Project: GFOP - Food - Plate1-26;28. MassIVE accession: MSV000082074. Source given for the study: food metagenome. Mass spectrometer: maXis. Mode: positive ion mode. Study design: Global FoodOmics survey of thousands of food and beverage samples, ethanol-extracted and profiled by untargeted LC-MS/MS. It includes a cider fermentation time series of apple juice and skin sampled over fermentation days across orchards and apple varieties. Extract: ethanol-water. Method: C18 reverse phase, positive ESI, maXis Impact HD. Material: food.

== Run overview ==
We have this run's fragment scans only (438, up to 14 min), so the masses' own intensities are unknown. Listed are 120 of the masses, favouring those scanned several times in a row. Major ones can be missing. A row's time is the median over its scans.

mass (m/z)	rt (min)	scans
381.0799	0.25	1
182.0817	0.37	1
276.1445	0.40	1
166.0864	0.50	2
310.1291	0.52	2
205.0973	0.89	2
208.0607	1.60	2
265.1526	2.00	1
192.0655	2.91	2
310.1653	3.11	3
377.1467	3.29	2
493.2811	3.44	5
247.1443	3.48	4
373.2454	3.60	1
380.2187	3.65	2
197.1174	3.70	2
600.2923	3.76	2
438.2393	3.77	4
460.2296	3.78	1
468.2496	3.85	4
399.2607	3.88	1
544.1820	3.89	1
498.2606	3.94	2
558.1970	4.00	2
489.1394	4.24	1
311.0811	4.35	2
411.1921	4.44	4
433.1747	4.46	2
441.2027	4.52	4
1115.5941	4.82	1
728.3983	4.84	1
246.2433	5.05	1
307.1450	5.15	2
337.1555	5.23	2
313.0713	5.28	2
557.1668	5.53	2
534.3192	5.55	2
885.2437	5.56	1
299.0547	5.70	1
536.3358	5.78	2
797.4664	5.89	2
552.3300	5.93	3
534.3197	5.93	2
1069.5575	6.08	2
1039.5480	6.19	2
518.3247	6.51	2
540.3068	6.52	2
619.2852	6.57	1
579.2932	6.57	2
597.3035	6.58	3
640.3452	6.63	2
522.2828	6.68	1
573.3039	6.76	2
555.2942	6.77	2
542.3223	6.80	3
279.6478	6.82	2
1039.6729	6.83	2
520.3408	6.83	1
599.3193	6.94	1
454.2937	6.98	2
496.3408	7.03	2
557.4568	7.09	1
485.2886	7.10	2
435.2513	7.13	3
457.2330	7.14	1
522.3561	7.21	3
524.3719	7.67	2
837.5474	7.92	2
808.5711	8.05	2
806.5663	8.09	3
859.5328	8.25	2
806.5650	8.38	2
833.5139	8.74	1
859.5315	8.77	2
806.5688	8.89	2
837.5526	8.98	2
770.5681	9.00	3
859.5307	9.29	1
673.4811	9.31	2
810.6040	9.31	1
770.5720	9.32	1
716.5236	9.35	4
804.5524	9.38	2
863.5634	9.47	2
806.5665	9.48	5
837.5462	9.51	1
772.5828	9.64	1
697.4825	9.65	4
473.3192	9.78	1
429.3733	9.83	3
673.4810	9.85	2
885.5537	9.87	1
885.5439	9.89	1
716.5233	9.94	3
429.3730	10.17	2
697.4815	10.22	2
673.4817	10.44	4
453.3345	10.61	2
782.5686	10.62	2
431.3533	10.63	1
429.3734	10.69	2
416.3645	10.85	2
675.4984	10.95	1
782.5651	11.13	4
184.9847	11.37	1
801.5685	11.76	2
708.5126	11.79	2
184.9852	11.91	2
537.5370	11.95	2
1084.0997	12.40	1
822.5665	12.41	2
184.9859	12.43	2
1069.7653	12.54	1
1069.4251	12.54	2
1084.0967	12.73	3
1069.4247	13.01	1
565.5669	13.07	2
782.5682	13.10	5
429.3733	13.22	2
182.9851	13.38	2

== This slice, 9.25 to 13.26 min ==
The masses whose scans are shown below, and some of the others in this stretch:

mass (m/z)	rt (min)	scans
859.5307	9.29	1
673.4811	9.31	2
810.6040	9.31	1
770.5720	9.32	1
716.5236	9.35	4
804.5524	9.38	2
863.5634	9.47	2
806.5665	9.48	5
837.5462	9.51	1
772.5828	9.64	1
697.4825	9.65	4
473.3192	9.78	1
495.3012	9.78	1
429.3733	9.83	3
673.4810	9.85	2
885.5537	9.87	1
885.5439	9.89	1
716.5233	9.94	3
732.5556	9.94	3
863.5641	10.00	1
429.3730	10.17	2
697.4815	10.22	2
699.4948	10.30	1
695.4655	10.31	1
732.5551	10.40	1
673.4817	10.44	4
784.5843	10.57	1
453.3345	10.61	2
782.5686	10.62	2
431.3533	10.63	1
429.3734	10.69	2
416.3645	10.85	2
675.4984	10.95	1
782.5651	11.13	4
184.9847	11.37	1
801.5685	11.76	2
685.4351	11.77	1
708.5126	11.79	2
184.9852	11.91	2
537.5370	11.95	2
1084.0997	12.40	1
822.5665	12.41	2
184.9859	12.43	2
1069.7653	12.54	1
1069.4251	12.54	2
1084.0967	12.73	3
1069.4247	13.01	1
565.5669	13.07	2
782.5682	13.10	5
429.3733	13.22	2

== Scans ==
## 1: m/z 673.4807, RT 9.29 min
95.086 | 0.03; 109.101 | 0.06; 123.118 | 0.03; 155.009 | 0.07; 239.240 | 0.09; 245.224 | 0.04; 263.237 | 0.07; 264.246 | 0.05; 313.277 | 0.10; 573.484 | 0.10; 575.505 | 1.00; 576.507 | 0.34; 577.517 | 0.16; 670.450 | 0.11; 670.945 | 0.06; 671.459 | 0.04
Ion C37H70O8P+, likely [M+H]+ of C37H69O8P; structure open. Likely class: Glycerophospholipids. A better scan would help confirm this.
Peak formulas, by exact mass: 109.101 = C8H13+; 263.237 = C18H31O+; 575.505 = C37H67O4+ loss of H3PO4

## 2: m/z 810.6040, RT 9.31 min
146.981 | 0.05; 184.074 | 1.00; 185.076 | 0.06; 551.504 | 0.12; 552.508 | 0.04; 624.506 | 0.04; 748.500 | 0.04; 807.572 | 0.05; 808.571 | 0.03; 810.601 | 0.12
Ion C46H85NO8P+, likely [M+H]+ of C46H84NO8P; structure open. Likely class: Glycerophospholipids. A better scan would help confirm this.
Peak formulas, by exact mass: 184.074 = C5H15NO4P+; 551.504 = C35H67O4+; 810.601 = C46H85NO8P+ precursor

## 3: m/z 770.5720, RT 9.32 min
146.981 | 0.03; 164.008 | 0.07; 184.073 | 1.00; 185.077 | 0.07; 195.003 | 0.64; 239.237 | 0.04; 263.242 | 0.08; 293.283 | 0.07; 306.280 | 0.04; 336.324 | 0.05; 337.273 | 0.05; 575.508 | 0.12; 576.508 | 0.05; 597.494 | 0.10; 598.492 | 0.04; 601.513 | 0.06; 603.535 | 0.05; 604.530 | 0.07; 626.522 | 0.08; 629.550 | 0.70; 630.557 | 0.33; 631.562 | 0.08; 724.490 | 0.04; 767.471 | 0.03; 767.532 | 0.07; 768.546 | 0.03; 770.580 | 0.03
The ion is C43H81NO8P+. Likely class: Glycerophospholipids.
Peak formulas, by exact mass: 184.073 = C5H15NO4P+; 293.283 = C20H37O+; 306.280 = C20H36NO+; 575.508 = C40H65NO+•; 603.535 = C39H71O4+; 604.530 = C38H70NO4+; 629.550 = C41H73O4+; 630.557 = C37H77NO4P+; 770.580 = C43H81NO8P+ precursor

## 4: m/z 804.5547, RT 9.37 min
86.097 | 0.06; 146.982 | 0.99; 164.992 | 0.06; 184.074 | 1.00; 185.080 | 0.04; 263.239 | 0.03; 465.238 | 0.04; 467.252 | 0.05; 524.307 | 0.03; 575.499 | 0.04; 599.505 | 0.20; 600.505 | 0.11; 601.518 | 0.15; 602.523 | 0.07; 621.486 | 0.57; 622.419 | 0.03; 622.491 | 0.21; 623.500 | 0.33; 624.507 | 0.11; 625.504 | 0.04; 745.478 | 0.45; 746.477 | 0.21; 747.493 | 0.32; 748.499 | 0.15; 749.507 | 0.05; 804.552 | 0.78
The ion is C44H80NNaO8P+. Likely class: Glycerophospholipids.
Peak formulas, by exact mass: 86.097 = C5H12N+; 146.982 = C2H5NaO4P+; 164.992 = C2H7NaO5P+; 745.478 = C41H71NaO8P+ loss of C3H9N; 746.477 = C40H70NNaO8P+ loss of C4H10; 747.493 = C41H73NaO8P+ loss of C3H7N; 804.552 = C44H80NNaO8P+ precursor

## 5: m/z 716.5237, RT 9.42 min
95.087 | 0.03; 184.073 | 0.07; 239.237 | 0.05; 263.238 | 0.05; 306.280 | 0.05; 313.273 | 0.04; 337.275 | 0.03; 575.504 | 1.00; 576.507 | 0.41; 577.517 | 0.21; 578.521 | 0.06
The ion is C39H75NO8P+. Likely class: Glycerophospholipids.
Peak formulas, by exact mass: 184.073 = C5H15NO4P+; 239.237 = C16H31O+; 263.238 = C18H31O+; 306.280 = C20H36NO+; 575.504 = C37H67O4+

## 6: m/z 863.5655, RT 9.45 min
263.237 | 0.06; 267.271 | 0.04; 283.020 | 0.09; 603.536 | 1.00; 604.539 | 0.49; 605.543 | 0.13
Ion C45H84O13P+, likely [M+H]+ of C45H83O13P; structure open. Likely class: Glycerophospholipids.
Peak formulas, by exact mass: 263.237 = C18H31O+; 603.536 = C39H71O4+

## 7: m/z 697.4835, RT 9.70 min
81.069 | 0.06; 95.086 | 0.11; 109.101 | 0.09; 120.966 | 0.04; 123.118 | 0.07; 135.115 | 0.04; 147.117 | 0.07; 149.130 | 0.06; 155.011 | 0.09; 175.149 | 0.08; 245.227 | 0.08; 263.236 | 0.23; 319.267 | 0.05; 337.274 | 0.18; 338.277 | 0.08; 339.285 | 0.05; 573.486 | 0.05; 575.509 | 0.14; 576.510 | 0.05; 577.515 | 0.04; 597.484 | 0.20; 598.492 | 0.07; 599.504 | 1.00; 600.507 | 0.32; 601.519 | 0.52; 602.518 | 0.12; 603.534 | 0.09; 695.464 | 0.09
Ion C39H70O8P+, likely [M+H]+ of C39H69O8P; structure open. Likely class: Glycerophospholipids.
Peak formulas, by exact mass: 81.069 = C6H9+; 95.086 = C7H11+; 109.101 = C8H13+; 123.118 = C9H15+; 147.117 = C11H15+; 155.011 = C3H8O5P+; 175.149 = C13H19+; 245.227 = C18H29+; 337.274 = C21H37O3+; 599.504 = C39H67O4+ loss of H3PO4; 601.519 = C39H69O4+ loss of HO4P

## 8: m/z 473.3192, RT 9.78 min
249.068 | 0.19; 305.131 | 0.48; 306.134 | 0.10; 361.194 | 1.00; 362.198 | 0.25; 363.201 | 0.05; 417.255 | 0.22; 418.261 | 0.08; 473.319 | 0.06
Ion C29H46O3P+, likely [M+H]+ of C29H45O3P; structure open. Likely class: Benzene and substituted derivatives.
Candidates for C29H45O3P [M+H]+, with the chance of each: CC(C)(C)c1ccc(OP(C)(=O)Oc2ccc(C(C)(C)C)cc2C(C)(C)C)c(C(C)(C)C)c1 (0.25); bis(2,4-ditert-butylphenyl) methyl phosphite, COP(Oc1ccc(C(C)(C)C)cc1C(C)(C)C)Oc1ccc(C(C)(C)C)cc1C(C)(C)C (0.14); Cc1cc(C(C)(C)C)c(OP(O)Oc2ccc(C(C)(C)C)cc2C(C)(C)C)c(C(C)(C)C)c1 (0.11); none of these (0.50)
Peak formulas, by exact mass: 249.068 = C13H14O3P+; 305.131 = C17H22O3P+; 361.194 = C21H30O3P+; 417.255 = C25H38O3P+ loss of C4H8; 473.319 = C29H46O3P+ precursor

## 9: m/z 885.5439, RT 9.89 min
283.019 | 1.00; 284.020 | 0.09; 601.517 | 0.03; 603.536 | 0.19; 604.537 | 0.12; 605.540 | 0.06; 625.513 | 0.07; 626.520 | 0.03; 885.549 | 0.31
Ion C45H83NaO13P+, likely [M+Na]+ of C45H83O13P; structure open. Likely class: Glycerophospholipids.
Peak formulas, by exact mass: 283.019 = C6H13NaO9P+; 603.536 = C39H71O4+; 885.549 = C45H83NaO13P+ precursor

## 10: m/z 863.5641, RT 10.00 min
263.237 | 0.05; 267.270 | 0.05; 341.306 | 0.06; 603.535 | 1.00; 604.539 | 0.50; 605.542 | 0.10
Ion C45H84O13P+, likely [M+H]+ of C45H83O13P; structure open.
Peak formulas, by exact mass: 263.237 = C18H31O+; 341.306 = C21H41O3+; 603.535 = C39H71O4+

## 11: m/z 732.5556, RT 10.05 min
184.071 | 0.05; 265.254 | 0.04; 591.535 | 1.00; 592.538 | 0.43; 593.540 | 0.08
The ion is C40H79NO8P+. Likely class: Glycerophospholipids.
Peak formulas, by exact mass: 265.254 = C18H33O+; 591.535 = C38H71O4+

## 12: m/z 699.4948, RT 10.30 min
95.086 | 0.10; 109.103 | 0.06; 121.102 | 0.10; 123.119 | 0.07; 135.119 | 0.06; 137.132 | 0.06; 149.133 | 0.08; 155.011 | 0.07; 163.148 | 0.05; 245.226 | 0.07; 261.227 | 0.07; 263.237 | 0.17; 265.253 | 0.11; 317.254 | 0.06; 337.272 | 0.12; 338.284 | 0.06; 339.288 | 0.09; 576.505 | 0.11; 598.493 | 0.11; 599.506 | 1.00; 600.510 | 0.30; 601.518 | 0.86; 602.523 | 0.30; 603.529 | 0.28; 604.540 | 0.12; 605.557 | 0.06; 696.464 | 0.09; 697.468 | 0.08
[M+H]+ of PA 36:3, C39H71O8P.
Peak formulas, by exact mass: 95.086 = C7H11+; 121.102 = C9H13+; 137.132 = C10H17+; 149.133 = C11H17+; 155.011 = C3H8O5P+; 163.148 = C12H19+; 245.226 = C18H29+; 263.237 = C18H31O+; 265.253 = C18H33O+; 599.506 = C39H67O4+; 601.518 = C39H69O4+ loss of H3PO4

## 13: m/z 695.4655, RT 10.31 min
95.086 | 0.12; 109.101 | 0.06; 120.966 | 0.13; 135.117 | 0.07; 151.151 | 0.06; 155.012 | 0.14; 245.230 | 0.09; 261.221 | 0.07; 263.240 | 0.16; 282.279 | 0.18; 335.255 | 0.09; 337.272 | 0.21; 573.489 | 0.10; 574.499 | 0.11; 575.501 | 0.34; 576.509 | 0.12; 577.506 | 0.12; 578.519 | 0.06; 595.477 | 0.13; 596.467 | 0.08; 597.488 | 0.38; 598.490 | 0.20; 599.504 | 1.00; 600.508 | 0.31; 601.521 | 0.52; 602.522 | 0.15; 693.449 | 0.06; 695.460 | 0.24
Ion C37H69NaO8P+, likely [M+Na]+ of C37H69O8P; structure open.
Peak formulas, by exact mass: 95.086 = C7H11+; 109.101 = C8H13+; 135.117 = C10H15+; 261.221 = C18H29O+; 335.255 = C19H36NaO3+; 337.272 = C19H38NaO3+; 573.489 = C35H66NaO4+; 575.501 = C35H68NaO4+; 597.488 = C37H66NaO4+ loss of H3PO4; 599.504 = C37H68NaO4+ loss of HO4P; 695.460 = C37H69NaO8P+ precursor

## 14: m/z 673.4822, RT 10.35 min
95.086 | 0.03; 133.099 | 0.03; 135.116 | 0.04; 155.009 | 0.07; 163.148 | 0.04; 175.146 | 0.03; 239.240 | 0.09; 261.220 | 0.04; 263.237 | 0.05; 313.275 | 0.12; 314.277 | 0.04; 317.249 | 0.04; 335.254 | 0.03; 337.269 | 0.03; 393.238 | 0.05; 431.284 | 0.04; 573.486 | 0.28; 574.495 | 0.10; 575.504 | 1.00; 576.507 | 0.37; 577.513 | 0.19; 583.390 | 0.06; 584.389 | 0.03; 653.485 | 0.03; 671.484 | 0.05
Tentatively CCCCCCC=CCCCCCCCC(=O)OCC(COP(=O)(O)OCC)OC(=O)CCCCCCCC=CCCCCCC or a related isomer (C37H69O8P, [M+H]+). A better scan would help confirm this.
Peak formulas, by exact mass: 263.237 = C18H31O+; 313.275 = C19H37O3+; 317.249 = C21H33O2+; 575.504 = C37H67O4+ loss of H3PO4

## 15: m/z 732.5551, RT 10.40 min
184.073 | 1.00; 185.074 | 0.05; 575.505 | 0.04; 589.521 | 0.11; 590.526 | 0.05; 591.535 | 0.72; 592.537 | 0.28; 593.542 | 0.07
The ion is C40H79NO8P+. Likely class: Glycerophospholipids.
Peak formulas, by exact mass: 184.073 = C5H15NO4P+; 575.505 = C37H67O4+; 589.521 = C38H69O4+; 591.535 = C38H71O4+

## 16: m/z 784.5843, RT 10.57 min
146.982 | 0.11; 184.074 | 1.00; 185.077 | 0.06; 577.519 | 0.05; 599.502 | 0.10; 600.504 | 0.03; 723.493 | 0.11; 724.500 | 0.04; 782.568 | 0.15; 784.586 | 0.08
Ion C44H83NO8P+, likely [M+H]+ of C44H82NO8P; structure open. Likely class: Glycerophospholipids.
Peak formulas, by exact mass: 184.074 = C5H15NO4P+; 577.519 = C37H69O4+; 599.502 = C39H67O4+; 784.586 = C44H83NO8P+ precursor

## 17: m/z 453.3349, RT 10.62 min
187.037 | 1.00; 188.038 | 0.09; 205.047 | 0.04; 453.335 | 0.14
Ion formula probably C28H46NaO3+.
Candidates for C28H46O3 [M+Na]+, with the chance of each: Cc1c(O)cc2c(c1C=O)OC(C)(CCCC(C)CCCC(C)CCCC(C)C)CC2 (0.11); Cc1cc(O)c(C=O)c2c1OC(C)(CCCC(C)CCCC(C)CCCC(C)C)CC2 (0.10); CC(=O)c1c(O)ccc2c1OC(C)(CCCC(C)CCCC(C)CCCC(C)C)CC2 (0.06); CC(=O)c1cc2c(cc1O)OC(C)(CCCC(C)CCCC(C)CCCC(C)C)CC2 (0.04); none of these (0.69)
Peak formulas, by exact mass: 187.037 = C9H8NaO3+; 453.335 = C28H46NaO3+ precursor

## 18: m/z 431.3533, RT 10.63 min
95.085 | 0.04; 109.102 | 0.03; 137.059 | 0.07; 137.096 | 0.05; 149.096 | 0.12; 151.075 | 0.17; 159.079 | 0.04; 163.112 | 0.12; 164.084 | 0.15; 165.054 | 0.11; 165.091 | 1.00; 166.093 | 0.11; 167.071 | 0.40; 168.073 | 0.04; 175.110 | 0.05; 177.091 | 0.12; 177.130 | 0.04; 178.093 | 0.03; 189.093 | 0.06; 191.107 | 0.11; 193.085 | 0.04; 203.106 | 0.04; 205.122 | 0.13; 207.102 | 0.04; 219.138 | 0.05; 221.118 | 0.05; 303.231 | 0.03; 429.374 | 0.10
Ion formula probably C28H47O3+. A better scan would help confirm this.
Candidates for C28H46O3 [M+H]+, with the chance of each: CC1=C(C)C2=C(CCC(C)(CCCC(C)CCCC(C)CCCC(C)C)O2)C(=O)C1=O (0.07); CC(=CCC1=C(O)C(C)=C(C)C(=O)C1=O)CCCC(C)CCCC(C)CCCC(C)C (0.04); Cc1c(O)cc2c(c1C)OC(C)(CCCC(C)CCCC(C)CCCC(C)C)CC2=O (0.03); none of these (0.86)
Peak formulas, by exact mass: 137.096 = C9H13O+; 149.096 = C10H13O+; 151.075 = C9H11O2+; 163.112 = C11H15O+; 164.084 = C10H12O2+•; 165.091 = C10H13O2+; 167.071 = C9H11O3+; 177.091 = C11H13O2+; 191.107 = C12H15O2+; 203.106 = C13H15O2+; 205.122 = C13H17O2+; 207.102 = C12H15O3+; 219.138 = C14H19O2+; 221.118 = C13H17O3+

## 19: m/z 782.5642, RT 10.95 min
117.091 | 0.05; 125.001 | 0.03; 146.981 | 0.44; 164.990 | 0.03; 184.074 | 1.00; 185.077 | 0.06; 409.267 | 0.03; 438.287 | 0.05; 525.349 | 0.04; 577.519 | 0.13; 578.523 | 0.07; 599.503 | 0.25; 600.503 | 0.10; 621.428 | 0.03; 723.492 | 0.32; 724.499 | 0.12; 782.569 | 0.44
The ion is C42H82NNaO8P+. Likely class: Glycerophospholipids.
Peak formulas, by exact mass: 117.091 = C6H13O2+; 146.981 = C2H5NaO4P+; 723.492 = C39H73NaO8P+ loss of C3H9N; 782.569 = C42H82NNaO8P+ precursor

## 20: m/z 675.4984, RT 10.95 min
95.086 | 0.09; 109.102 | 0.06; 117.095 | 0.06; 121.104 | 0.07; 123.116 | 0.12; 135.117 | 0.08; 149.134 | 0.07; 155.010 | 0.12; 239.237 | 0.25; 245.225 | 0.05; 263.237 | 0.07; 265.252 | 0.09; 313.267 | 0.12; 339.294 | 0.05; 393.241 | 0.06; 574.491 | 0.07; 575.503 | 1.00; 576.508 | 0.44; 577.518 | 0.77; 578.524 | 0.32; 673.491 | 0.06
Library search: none. Formula: undetermined. Low-mass fragments fit 135.117 C10H15+, 95.086 C7H11+.

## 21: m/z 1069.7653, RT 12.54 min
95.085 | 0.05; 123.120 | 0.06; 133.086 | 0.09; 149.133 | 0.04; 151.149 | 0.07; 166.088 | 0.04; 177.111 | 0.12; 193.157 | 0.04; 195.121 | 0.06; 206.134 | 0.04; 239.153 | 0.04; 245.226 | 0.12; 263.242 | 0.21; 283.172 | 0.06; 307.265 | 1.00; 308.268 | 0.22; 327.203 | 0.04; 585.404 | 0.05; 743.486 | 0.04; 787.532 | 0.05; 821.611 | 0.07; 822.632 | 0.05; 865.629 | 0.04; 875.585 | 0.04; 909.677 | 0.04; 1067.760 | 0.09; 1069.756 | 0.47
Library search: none. Formula: undetermined. Low-mass fragments fit 151.149 C11H19+, 133.086 C6H13O3+.

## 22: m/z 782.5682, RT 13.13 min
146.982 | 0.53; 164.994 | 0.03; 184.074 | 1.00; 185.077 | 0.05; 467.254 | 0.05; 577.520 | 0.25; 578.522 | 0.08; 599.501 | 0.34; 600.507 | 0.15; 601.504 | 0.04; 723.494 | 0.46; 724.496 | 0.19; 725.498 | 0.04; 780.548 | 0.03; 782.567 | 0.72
The ion is C42H82NNaO8P+. Likely class: Glycerophospholipids.
Peak formulas, by exact mass: 146.982 = C2H5NaO4P+; 467.254 = C23H41NaO6P+; 599.501 = C37H68NaO4+; 723.494 = C39H73NaO8P+ loss of C3H9N; 782.567 = C42H82NNaO8P+ precursor

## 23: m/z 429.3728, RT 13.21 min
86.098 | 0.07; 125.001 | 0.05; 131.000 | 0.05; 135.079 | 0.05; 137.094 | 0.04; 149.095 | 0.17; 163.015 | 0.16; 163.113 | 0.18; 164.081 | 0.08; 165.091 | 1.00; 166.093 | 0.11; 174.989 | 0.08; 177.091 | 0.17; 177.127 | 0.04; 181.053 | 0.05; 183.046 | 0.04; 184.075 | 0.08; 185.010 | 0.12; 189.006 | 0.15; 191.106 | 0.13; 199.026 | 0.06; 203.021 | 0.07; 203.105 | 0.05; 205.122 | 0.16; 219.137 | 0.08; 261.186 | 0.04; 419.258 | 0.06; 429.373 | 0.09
The ion is C29H49O2+.
Peak formulas, by exact mass: 149.095 = C10H13O+; 163.113 = C11H15O+; 165.091 = C10H13O2+; 177.091 = C11H13O2+; 205.122 = C13H17O2+; 429.373 = C29H49O2+ precursor

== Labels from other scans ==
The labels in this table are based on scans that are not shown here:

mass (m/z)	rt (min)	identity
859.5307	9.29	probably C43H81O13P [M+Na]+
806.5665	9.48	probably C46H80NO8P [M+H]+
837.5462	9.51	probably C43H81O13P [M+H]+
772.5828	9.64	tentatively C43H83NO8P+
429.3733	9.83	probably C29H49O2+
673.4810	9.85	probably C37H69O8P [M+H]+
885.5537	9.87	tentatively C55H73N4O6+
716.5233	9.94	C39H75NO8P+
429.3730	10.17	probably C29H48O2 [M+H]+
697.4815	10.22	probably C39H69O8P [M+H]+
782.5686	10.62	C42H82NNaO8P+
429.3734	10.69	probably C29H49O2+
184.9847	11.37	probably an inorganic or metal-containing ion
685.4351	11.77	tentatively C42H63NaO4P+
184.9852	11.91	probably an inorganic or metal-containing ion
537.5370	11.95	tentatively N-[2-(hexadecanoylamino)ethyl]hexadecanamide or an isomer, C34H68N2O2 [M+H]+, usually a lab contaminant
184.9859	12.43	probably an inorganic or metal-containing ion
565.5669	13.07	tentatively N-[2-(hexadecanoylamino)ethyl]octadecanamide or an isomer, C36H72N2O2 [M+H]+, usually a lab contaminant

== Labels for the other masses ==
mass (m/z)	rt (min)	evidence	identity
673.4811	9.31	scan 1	probably C37H69O8P [M+H]+
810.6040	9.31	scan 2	probably C46H84NO8P [M+H]+
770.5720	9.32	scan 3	C43H81NO8P+
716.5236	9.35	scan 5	C39H75NO8P+
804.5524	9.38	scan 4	C44H80NNaO8P+
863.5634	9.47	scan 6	probably C45H83O13P [M+H]+
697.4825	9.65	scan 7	probably C39H69O8P [M+H]+
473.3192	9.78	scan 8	probably C29H45O3P [M+H]+
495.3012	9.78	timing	probably [M+Na]+ of the molecule that gives 473.3192 (C29H45O3P)
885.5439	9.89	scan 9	probably C45H83O13P [M+Na]+
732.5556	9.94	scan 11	C40H79NO8P+
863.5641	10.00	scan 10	probably C45H83O13P [M+H]+
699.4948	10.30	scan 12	PA 36:3, C39H71O8P [M+H]+
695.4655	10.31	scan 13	probably C37H69O8P [M+Na]+
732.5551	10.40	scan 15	C40H79NO8P+
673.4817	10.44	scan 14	tentatively CCCCCCC=CCCCCCCCC(=O)OCC(COP(=O)(O)OCC)OC(=O)CCCCCCCC=CCCCCCC or an isomer, C37H69O8P [M+H]+
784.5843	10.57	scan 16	probably C44H82NO8P [M+H]+
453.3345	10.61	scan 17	tentatively C28H46NaO3+
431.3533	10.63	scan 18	tentatively C28H47O3+
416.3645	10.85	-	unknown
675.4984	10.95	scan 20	unknown
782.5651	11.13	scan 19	C42H82NNaO8P+
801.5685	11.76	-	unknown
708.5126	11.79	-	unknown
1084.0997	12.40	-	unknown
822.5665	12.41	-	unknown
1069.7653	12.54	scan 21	unknown
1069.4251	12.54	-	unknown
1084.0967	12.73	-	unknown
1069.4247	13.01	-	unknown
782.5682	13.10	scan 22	C42H82NNaO8P+
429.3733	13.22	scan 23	C29H49O2+

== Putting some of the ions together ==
- At 9.78 min, 2 masses probably come from one molecule, C29H45O3P: 473.3192 [M+H]+ and 495.3012 [M+Na]+.